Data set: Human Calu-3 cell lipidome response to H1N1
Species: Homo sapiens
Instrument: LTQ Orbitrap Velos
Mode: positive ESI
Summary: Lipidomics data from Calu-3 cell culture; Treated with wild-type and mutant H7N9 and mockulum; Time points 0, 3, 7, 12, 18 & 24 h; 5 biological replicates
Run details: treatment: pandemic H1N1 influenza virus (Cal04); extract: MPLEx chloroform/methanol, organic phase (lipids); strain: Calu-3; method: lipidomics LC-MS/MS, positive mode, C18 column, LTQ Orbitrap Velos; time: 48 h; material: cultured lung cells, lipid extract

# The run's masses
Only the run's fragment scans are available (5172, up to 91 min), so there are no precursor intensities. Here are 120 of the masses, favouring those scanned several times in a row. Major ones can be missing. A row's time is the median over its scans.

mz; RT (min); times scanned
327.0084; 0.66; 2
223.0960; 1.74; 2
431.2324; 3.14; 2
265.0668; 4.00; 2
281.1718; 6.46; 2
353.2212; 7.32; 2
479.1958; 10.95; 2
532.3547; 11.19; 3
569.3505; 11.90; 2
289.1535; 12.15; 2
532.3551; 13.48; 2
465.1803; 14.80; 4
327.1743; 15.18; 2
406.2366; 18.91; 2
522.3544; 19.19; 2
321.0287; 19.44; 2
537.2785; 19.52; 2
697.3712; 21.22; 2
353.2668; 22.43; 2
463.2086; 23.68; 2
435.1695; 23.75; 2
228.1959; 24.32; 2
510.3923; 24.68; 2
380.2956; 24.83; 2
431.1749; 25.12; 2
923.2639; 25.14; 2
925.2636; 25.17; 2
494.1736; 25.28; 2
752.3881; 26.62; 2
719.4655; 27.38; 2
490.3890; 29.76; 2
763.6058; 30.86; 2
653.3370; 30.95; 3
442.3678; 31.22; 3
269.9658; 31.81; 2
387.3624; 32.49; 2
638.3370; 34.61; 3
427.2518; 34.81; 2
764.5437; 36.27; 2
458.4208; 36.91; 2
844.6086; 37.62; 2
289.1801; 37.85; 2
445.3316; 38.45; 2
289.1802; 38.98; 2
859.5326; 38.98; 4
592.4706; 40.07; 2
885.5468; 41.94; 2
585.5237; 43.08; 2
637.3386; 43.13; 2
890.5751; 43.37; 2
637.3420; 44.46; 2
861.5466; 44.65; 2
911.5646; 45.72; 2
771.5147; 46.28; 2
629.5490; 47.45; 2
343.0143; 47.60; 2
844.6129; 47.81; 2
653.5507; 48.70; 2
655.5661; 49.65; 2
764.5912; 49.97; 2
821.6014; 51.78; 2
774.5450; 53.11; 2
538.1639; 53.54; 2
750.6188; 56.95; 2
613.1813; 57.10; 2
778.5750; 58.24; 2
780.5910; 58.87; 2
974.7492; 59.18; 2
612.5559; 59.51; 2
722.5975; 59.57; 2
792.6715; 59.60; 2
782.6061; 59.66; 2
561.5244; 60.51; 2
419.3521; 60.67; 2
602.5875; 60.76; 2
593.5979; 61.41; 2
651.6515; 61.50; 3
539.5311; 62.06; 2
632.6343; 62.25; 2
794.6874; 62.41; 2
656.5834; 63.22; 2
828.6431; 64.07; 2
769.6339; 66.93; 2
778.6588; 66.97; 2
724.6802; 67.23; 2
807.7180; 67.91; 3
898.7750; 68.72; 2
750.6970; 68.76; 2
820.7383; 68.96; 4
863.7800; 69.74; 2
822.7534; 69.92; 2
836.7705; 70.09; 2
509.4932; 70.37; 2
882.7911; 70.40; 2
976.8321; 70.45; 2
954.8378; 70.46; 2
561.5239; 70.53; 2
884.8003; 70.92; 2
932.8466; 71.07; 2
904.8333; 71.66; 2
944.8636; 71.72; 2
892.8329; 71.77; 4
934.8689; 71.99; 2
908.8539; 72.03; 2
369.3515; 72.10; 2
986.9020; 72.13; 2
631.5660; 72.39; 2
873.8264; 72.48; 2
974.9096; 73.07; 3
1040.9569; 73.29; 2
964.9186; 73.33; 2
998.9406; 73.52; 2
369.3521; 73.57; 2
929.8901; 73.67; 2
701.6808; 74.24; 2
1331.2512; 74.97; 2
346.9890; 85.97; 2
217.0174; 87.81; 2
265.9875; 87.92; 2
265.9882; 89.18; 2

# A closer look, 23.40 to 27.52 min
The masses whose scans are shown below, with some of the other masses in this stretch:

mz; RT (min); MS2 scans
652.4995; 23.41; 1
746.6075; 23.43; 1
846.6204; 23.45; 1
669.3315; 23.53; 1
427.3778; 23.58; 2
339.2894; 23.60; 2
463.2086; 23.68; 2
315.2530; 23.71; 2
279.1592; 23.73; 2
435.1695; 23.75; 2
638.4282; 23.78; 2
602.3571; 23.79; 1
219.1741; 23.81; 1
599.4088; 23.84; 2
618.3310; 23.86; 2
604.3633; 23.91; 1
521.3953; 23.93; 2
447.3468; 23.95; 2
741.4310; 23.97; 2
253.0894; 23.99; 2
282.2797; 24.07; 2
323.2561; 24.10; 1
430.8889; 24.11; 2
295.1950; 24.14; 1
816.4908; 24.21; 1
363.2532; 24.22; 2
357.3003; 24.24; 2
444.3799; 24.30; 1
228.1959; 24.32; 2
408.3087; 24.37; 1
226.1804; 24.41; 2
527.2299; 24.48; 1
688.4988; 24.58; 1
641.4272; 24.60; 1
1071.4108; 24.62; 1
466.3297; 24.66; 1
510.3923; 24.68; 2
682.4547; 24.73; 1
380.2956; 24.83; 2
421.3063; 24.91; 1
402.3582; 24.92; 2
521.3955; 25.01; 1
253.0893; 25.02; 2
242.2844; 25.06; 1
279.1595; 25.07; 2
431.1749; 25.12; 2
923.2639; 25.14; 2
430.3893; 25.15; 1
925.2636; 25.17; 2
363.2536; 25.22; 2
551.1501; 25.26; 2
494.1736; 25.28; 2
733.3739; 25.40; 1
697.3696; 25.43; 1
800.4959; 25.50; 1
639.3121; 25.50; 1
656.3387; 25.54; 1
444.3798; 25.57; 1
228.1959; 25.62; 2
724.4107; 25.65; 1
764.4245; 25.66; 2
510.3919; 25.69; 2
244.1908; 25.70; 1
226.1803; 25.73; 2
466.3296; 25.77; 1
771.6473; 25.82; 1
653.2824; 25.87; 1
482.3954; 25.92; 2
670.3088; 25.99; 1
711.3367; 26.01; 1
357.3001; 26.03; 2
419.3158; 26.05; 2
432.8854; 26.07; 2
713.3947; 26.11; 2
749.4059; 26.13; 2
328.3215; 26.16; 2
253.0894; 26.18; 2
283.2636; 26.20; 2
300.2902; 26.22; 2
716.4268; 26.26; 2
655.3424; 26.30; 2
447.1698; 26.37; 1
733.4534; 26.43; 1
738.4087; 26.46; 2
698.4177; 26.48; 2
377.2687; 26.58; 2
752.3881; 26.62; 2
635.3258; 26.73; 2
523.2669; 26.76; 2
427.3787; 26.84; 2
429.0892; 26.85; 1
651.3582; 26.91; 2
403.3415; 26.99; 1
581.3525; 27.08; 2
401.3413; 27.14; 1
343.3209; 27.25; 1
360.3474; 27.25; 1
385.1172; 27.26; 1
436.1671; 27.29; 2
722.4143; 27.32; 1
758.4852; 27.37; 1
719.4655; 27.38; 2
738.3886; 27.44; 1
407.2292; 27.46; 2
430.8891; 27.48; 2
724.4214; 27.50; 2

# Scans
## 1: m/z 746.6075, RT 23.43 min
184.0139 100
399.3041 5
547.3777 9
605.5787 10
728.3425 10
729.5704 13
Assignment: Best ion formula, uncertain: C42H85NO7P+. Class: Glycerophospholipids.
Peak formulas, by exact mass:
- 547.3777 C29H56O7P+

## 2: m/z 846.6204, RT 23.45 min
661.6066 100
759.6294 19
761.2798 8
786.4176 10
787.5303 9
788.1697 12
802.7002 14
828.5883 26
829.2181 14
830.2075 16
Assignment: Best ion formula, uncertain: C46H89NO10P+. Class: Glycerophospholipids.
Peak formulas, by exact mass:
- 759.6294 C44H88O7P+ (loss of C2HNO3)
- 828.5883 C46H85O10P+•

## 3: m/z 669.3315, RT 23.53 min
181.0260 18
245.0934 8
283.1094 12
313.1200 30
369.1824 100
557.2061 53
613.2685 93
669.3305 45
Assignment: Losses from the precursor: C4H8 to 613.2685. Candidate ion formulas, none certain: C41H46N2NaO5+, score 0.14. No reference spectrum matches.

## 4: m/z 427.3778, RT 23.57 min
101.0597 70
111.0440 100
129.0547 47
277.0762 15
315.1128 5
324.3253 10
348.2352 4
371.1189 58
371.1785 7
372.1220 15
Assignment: Fragments with one fitting formula: 129.0547 C6H9O3+, 101.0597 C5H9O2+. No confident formula. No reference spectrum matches.

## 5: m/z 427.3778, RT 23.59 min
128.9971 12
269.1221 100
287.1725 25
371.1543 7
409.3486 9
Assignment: The ion is C26H51O4+. A better scan would help confirm this. Much of the strong signal is not assigned to this ion.

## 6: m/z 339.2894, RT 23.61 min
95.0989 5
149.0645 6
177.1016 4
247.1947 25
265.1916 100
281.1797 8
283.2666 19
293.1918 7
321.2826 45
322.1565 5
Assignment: The ion is C21H39O3+. A better scan would help confirm this. Much of the strong signal is not assigned to this ion.

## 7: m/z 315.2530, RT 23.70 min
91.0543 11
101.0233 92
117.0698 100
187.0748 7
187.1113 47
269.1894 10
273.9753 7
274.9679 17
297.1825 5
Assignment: Fragments with one fitting formula: 101.0233 C4H5O3+, 91.0543 C7H7+. No confident formula. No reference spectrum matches.

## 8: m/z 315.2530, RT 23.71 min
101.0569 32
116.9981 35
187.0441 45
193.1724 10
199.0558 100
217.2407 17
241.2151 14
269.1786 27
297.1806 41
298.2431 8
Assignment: Best ion formula, uncertain: C18H35O4+. Much of the strong signal is not assigned to this ion.

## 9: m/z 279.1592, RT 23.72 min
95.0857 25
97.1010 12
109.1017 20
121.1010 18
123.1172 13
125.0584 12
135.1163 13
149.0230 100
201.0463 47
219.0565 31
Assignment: Ion C16H23O4+, likely [M+H]+ of C16H22O4; structure open. Class: Benzene and substituted derivatives.
Peak formulas, by exact mass:
- 95.0857 C7H11+
- 97.1010 C7H13+
- 109.1017 C8H13+
- 121.1010 C9H13+
- 123.1172 C9H15+
- 135.1163 C10H15+
- 149.0230 C8H5O3+

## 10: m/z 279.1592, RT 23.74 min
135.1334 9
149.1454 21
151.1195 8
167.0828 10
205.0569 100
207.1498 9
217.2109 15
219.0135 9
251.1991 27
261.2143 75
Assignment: The ion is C16H23O4+. A better scan would help confirm this.

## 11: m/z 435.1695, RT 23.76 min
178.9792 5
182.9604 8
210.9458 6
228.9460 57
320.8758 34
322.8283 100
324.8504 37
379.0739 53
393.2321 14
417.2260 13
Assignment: Best ion formula, uncertain: C19H33O7P2+. A better scan would help confirm this. Much of the strong signal is not assigned to this ion.

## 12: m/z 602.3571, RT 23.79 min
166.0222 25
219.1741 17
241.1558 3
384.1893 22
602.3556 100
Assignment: Likely Cn1c(=O)n(Cc2cc(C(C)(C)C)c(O)c(C(C)(C)C)c2)c(=O)n(Cc2cc(C(C)(C)C)c(O)c(C(C)(C)C)c2)c1=O (C34H49N3O5, [M+Na]+). Class: Benzene and substituted derivatives.
Peak formulas, by exact mass:
- 166.0222 C4H5N3NaO3+
- 219.1741 C15H23O+ from *Cc1cc(C(C)(C)C)c(O)c(C(C)(C)C)c1
- 384.1893 C19H27N3NaO4+
- 602.3556 precursor
Chance of each structure for C34H49N3O5 [M+Na]+:
- 0.77 Cn1c(=O)n(Cc2cc(C(C)(C)C)c(O)c(C(C)(C)C)c2)c(=O)n(Cc2cc(C(C)(C)C)c(O)c(C(C)(C)C)c2)c1=O
- 0.23 something else

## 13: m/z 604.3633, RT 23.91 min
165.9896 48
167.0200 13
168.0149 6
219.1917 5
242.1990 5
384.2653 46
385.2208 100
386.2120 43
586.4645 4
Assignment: [M+Na]+ of C34H49N3O5; best candidate, uncertain: Cn1c(=O)n(Cc2cc(C(C)(C)C)c(O)c(C(C)(C)C)c2)c(=O)n(Cc2cc(C(C)(C)C)c(O)c(C(C)(C)C)c2)c1=O. The selected precursor is its M+2 isotope peak.

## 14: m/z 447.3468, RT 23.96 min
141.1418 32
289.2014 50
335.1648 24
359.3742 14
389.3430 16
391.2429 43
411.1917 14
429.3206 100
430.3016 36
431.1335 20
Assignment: Best ion formula, uncertain: C28H47O4+.

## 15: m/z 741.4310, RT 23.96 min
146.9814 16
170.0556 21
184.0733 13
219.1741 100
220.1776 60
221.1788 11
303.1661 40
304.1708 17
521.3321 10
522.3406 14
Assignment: Fragments with one fitting formula: 170.0556 C6H8N3O3+. No confident formula. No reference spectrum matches.

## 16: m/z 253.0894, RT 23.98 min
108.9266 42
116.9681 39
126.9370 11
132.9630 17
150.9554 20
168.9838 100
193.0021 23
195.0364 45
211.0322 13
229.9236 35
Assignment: No confident formula. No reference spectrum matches.

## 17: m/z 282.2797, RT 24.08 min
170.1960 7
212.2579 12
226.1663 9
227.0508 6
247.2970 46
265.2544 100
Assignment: Best ion formula, uncertain: C18H36NO+.

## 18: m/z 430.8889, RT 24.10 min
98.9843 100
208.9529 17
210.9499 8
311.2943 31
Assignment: Reads as inorganic or metal-containing ion.

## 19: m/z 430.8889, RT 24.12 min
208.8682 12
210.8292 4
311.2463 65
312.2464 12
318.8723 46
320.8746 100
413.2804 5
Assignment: Reads as inorganic or metal-containing ion. A better scan would help confirm this.

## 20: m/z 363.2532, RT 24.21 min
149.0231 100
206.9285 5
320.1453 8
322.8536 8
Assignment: Best ion formula, uncertain: C22H35O4+. A better scan would help confirm this.
Peak formulas, by exact mass:
- 149.0231 C8H5O3+

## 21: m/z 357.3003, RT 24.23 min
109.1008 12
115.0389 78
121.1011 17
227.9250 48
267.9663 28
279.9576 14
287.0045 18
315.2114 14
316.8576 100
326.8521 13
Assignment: Ion C21H41O4+, likely [M+H]+ of C21H40O4; structure open. Much of the strong signal is not assigned to this ion.

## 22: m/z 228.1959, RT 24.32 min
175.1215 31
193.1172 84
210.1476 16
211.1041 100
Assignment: Best ion formula, uncertain: C13H26NO2+. Much of the strong signal is not assigned to this ion.

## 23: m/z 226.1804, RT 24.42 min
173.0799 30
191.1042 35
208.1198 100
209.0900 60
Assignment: Best ion formula, uncertain: C13H24NO2+. A better scan would help confirm this. Much of the strong signal is not assigned to this ion.

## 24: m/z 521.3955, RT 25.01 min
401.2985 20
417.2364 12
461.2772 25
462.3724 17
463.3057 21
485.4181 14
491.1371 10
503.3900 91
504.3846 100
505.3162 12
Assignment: Best ion formula, uncertain: C30H53N2O5+.

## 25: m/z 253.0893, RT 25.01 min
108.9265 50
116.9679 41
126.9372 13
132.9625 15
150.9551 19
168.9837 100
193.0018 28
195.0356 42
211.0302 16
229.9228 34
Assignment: No confident formula. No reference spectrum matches.

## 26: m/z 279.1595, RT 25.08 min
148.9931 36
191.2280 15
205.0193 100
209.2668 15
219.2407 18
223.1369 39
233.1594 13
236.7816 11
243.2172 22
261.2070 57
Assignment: The ion is C16H23O4+. A better scan would help confirm this. Much of the strong signal is not assigned to this ion.

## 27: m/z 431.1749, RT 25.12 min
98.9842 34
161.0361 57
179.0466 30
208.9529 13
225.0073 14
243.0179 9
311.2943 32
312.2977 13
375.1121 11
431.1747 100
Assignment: Best ion formula, uncertain: C20H33O6P2+.

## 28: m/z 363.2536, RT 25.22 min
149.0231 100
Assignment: Ion C22H35O4+, likely [M+H]+ of C22H34O4; structure open.
Peak formulas, by exact mass:
- 149.0231 C8H5O3+
Chance of each structure for C22H34O4 [M+H]+:
- 0.08 Diisoheptyl phthalate, CC(C)CCCCOC(=O)c1ccccc1C(=O)OCCCCC(C)C
- 0.05 Diheptyl phthalate, CCCCCCCOC(=O)c1ccccc1C(=O)OCCCCCCC
- 0.87 something else

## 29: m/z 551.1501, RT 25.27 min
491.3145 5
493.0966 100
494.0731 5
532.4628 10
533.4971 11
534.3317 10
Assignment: Candidate ion formulas, none certain: C24H27N2O13+, score 0.15. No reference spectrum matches.

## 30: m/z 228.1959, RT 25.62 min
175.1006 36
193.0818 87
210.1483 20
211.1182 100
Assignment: The ion is C13H26NO2+. Much of the strong signal is not assigned to this ion.

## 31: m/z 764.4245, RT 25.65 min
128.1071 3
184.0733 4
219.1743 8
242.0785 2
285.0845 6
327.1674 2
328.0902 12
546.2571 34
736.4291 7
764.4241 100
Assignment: Best ion formula, uncertain: C44H59N3NaO7+.
Peak formulas, by exact mass:
- 128.1071 C7H14NO+
- 219.1743 C15H23O+
- 285.0845 C13H14N2NaO4+
- 327.1674 C17H24N2NaO3+
- 328.0902 C14H15N3NaO5+
- 736.4291 C43H59N3NaO6+ (loss of CO)
- 764.4241 precursor

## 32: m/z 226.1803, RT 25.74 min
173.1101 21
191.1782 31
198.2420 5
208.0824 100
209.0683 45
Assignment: Best ion formula, uncertain: C13H24NO2+. Much of the strong signal is not assigned to this ion.

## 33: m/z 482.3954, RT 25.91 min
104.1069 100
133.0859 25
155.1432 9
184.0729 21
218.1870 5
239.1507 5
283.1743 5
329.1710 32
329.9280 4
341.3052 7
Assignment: Fragments with one fitting formula: 155.1432 C10H19O+, 104.1069 C5H14NO+. Possible markers: 104.1069 (choline). No confident formula. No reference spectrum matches.

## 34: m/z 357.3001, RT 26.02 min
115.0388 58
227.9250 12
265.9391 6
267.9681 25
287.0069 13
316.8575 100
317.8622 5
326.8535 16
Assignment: Best ion formula, uncertain: C21H41O4+. Much of the strong signal is not assigned to this ion.

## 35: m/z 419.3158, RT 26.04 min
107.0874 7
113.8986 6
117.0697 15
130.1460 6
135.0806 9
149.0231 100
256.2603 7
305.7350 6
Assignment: Ion C26H43O4+, likely [M+H]+ of C26H42O4; structure open. Class: Benzene and substituted derivatives.
Peak formulas, by exact mass:
- 117.0697 C9H9+
- 135.0806 C9H11O+
- 149.0231 C8H5O3+
Chance of each structure for C26H42O4 [M+H]+:
- 0.18 Diisononyl phthalate, CC(C)CCCCCCOC(=O)c1ccccc1C(=O)OCCCCCCC(C)C
- 0.06 Octyl decyl phthalate, CCCCCCCCCCOC(=O)c1ccccc1C(=O)OCCCCCCCC
- 0.03 Dinonyl phthalate, CCCCCCCCCOC(=O)c1ccccc1C(=O)OCCCCCCCCC
- 0.03 Di(2-nonyl) phthalate, CCCCCCCC(C)OC(=O)c1ccccc1C(=O)OC(C)CCCCCCC
- 0.70 something else

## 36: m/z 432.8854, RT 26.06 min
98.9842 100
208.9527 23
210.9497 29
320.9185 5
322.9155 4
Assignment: Reads as inorganic or metal-containing ion.

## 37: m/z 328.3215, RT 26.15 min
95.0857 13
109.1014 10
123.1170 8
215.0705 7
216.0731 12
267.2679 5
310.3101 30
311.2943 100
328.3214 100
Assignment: Tentatively NAE 18:0, CCCCCCCCCCCCCCCCCC(=O)NCCO or a related isomer (C20H41NO2, [M+H]+). Class: Organonitrogen compounds.
Peak formulas, by exact mass:
- 95.0857 C7H11+
- 109.1014 C8H13+
- 123.1170 C9H15+
- 267.2679 C18H35O+ (loss of C2H7NO)
- 310.3101 C20H40NO+ (loss of H2O)
- 311.2943 C20H39O2+ (loss of NH3)
- 328.3214 precursor

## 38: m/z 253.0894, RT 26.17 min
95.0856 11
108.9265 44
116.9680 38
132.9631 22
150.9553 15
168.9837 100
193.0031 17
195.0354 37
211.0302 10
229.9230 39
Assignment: Fragments with one fitting formula: 95.0856 C7H11+. No confident formula. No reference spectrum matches.

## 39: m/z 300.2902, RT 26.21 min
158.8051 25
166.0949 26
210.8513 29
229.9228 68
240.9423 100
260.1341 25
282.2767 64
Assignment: The ion is C18H38NO2+.

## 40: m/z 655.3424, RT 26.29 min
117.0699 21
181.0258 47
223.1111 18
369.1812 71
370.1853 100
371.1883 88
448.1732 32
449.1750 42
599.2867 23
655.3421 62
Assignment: Fragments with one fitting formula: 117.0699 C9H9+. No confident formula. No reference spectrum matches.

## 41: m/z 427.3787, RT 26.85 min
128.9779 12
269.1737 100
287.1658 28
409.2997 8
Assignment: The ion is C26H51O4+. A better scan would help confirm this. Much of the strong signal is not assigned to this ion.

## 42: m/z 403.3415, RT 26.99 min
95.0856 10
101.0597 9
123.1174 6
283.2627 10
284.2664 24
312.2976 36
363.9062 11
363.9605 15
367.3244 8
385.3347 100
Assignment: Fragments with one fitting formula: 123.1174 C9H15+, 95.0856 C7H11+. No confident formula. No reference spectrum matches.

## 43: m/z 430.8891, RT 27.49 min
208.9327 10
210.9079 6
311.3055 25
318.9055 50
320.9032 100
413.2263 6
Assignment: Reads as inorganic or metal-containing ion. A better scan would help confirm this.

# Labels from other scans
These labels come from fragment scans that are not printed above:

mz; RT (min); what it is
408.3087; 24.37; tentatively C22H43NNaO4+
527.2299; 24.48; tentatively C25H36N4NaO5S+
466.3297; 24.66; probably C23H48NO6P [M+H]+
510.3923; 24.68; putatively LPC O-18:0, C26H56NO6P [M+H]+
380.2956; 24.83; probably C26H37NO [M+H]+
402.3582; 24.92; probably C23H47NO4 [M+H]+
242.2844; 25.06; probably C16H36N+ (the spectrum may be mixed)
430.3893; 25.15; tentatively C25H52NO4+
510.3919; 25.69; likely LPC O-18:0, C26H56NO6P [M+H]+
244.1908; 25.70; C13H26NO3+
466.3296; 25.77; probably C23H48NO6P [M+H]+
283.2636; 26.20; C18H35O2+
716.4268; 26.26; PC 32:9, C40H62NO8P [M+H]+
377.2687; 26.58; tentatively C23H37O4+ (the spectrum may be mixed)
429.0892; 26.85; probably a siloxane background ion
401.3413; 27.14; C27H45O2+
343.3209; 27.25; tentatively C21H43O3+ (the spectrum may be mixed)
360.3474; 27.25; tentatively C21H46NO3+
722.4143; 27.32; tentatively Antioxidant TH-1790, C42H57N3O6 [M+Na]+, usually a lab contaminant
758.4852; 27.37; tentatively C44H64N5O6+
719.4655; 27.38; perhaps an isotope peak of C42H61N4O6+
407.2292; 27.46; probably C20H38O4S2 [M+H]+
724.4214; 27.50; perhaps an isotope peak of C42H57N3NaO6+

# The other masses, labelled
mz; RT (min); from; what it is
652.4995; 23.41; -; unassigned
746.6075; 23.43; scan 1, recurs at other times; tentatively C42H85NO7P+ (perhaps background, or a peak's tail)
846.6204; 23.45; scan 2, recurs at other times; tentatively C46H89NO10P+ (perhaps background, or a peak's tail)
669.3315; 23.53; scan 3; unassigned
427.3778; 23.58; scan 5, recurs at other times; probably C26H51O4+ (the spectrum may be mixed) (perhaps background, or a peak's tail)
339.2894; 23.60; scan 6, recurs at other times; probably C21H39O3+ (the spectrum may be mixed) (perhaps background, or a peak's tail)
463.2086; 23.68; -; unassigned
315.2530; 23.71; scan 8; tentatively C18H35O4+ (the spectrum may be mixed)
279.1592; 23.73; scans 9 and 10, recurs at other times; probably C16H22O4 [M+H]+ (perhaps background, or a peak's tail)
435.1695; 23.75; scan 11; tentatively C19H33O7P2+ (the spectrum may be mixed)
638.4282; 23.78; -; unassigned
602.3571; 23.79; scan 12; likely Cn1c(=O)n(Cc2cc(C(C)(C)C)c(O)c(C(C)(C)C)c2)c(=O)n(Cc2cc(C(C)(C)C)c(O)c(C(C)(C)C)c2)c1=O, C34H49N3O5 [M+Na]+, usually a lab contaminant
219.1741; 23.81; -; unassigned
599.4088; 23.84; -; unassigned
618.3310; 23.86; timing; probably [M+K]+ of the molecule that gives 602.3571 (C34H49N3O5), usually a lab contaminant
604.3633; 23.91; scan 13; perhaps an isotope peak of C34H49N3NaO5+
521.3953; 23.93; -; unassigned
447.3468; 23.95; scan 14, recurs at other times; tentatively C28H47O4+ (perhaps background, or a peak's tail)
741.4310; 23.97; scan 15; unassigned
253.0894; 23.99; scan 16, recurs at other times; unassigned (perhaps background, or a peak's tail)
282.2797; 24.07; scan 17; tentatively C18H36NO+
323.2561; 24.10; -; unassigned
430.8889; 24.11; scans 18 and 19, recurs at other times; probably an inorganic or metal-containing ion (perhaps background, or a peak's tail)
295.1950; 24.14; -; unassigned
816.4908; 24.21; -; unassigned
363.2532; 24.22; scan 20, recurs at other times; tentatively C22H35O4+ (perhaps background, or a peak's tail)
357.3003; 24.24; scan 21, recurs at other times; probably C21H40O4 [M+H]+ (the spectrum may be mixed) (perhaps background, or a peak's tail)
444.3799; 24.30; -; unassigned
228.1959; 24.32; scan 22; tentatively C13H26NO2+ (the spectrum may be mixed)
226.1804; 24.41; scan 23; tentatively C13H24NO2+ (the spectrum may be mixed)
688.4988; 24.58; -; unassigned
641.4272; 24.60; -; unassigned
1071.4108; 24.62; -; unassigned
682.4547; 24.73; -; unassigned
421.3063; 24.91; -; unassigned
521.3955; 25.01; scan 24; tentatively C30H53N2O5+
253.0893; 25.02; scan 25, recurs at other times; unassigned (perhaps background, or a peak's tail)
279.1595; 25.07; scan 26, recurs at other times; probably C16H23O4+ (the spectrum may be mixed) (perhaps background, or a peak's tail)
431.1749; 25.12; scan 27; tentatively C20H33O6P2+
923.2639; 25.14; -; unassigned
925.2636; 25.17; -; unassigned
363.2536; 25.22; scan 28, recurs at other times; probably C22H34O4 [M+H]+ (perhaps background, or a peak's tail)
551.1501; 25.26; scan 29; unassigned
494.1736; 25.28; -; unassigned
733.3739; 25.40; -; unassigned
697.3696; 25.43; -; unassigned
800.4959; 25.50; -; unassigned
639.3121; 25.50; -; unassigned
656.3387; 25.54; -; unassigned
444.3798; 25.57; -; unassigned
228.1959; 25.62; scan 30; probably C13H26NO2+ (the spectrum may be mixed)
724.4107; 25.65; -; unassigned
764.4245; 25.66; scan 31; tentatively C44H59N3NaO7+
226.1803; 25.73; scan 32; tentatively C13H24NO2+ (the spectrum may be mixed)
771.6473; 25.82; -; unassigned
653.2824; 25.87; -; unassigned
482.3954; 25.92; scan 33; unassigned
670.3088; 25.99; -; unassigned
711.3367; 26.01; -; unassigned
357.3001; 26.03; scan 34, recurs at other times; tentatively C21H41O4+ (the spectrum may be mixed) (perhaps background, or a peak's tail)
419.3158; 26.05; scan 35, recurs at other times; probably C26H42O4 [M+H]+ (perhaps background, or a peak's tail)
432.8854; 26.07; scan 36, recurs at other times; probably an inorganic or metal-containing ion (perhaps background, or a peak's tail)
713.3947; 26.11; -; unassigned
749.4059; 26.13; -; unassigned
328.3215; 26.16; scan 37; tentatively NAE 18:0 or an isomer, C20H41NO2 [M+H]+
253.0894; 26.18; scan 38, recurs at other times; unassigned (perhaps background, or a peak's tail)
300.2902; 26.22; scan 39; probably C18H38NO2+
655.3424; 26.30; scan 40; unassigned
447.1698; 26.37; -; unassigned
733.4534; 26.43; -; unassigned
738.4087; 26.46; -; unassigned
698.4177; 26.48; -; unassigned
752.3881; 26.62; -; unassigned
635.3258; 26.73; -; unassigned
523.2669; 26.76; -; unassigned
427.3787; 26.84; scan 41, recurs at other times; probably C26H51O4+ (the spectrum may be mixed) (perhaps background, or a peak's tail)
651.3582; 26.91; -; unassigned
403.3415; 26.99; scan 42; unassigned
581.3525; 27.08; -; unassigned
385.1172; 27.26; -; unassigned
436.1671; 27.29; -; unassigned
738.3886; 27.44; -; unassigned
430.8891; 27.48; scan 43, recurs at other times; probably an inorganic or metal-containing ion (perhaps background, or a peak's tail)

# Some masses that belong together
- At 23.79 min, 2 masses probably come from one molecule, likely Cn1c(=O)n(Cc2cc(C(C)(C)C)c(O)c(C(C)(C)C)c2)c(=O)n(Cc2cc(C(C)(C)C)c(O)c(C(C)(C)C)c2)c1=O (C34H49N3O5), usually a lab contaminant: 602.3571 [M+Na]+ and 618.3310 [M+K]+.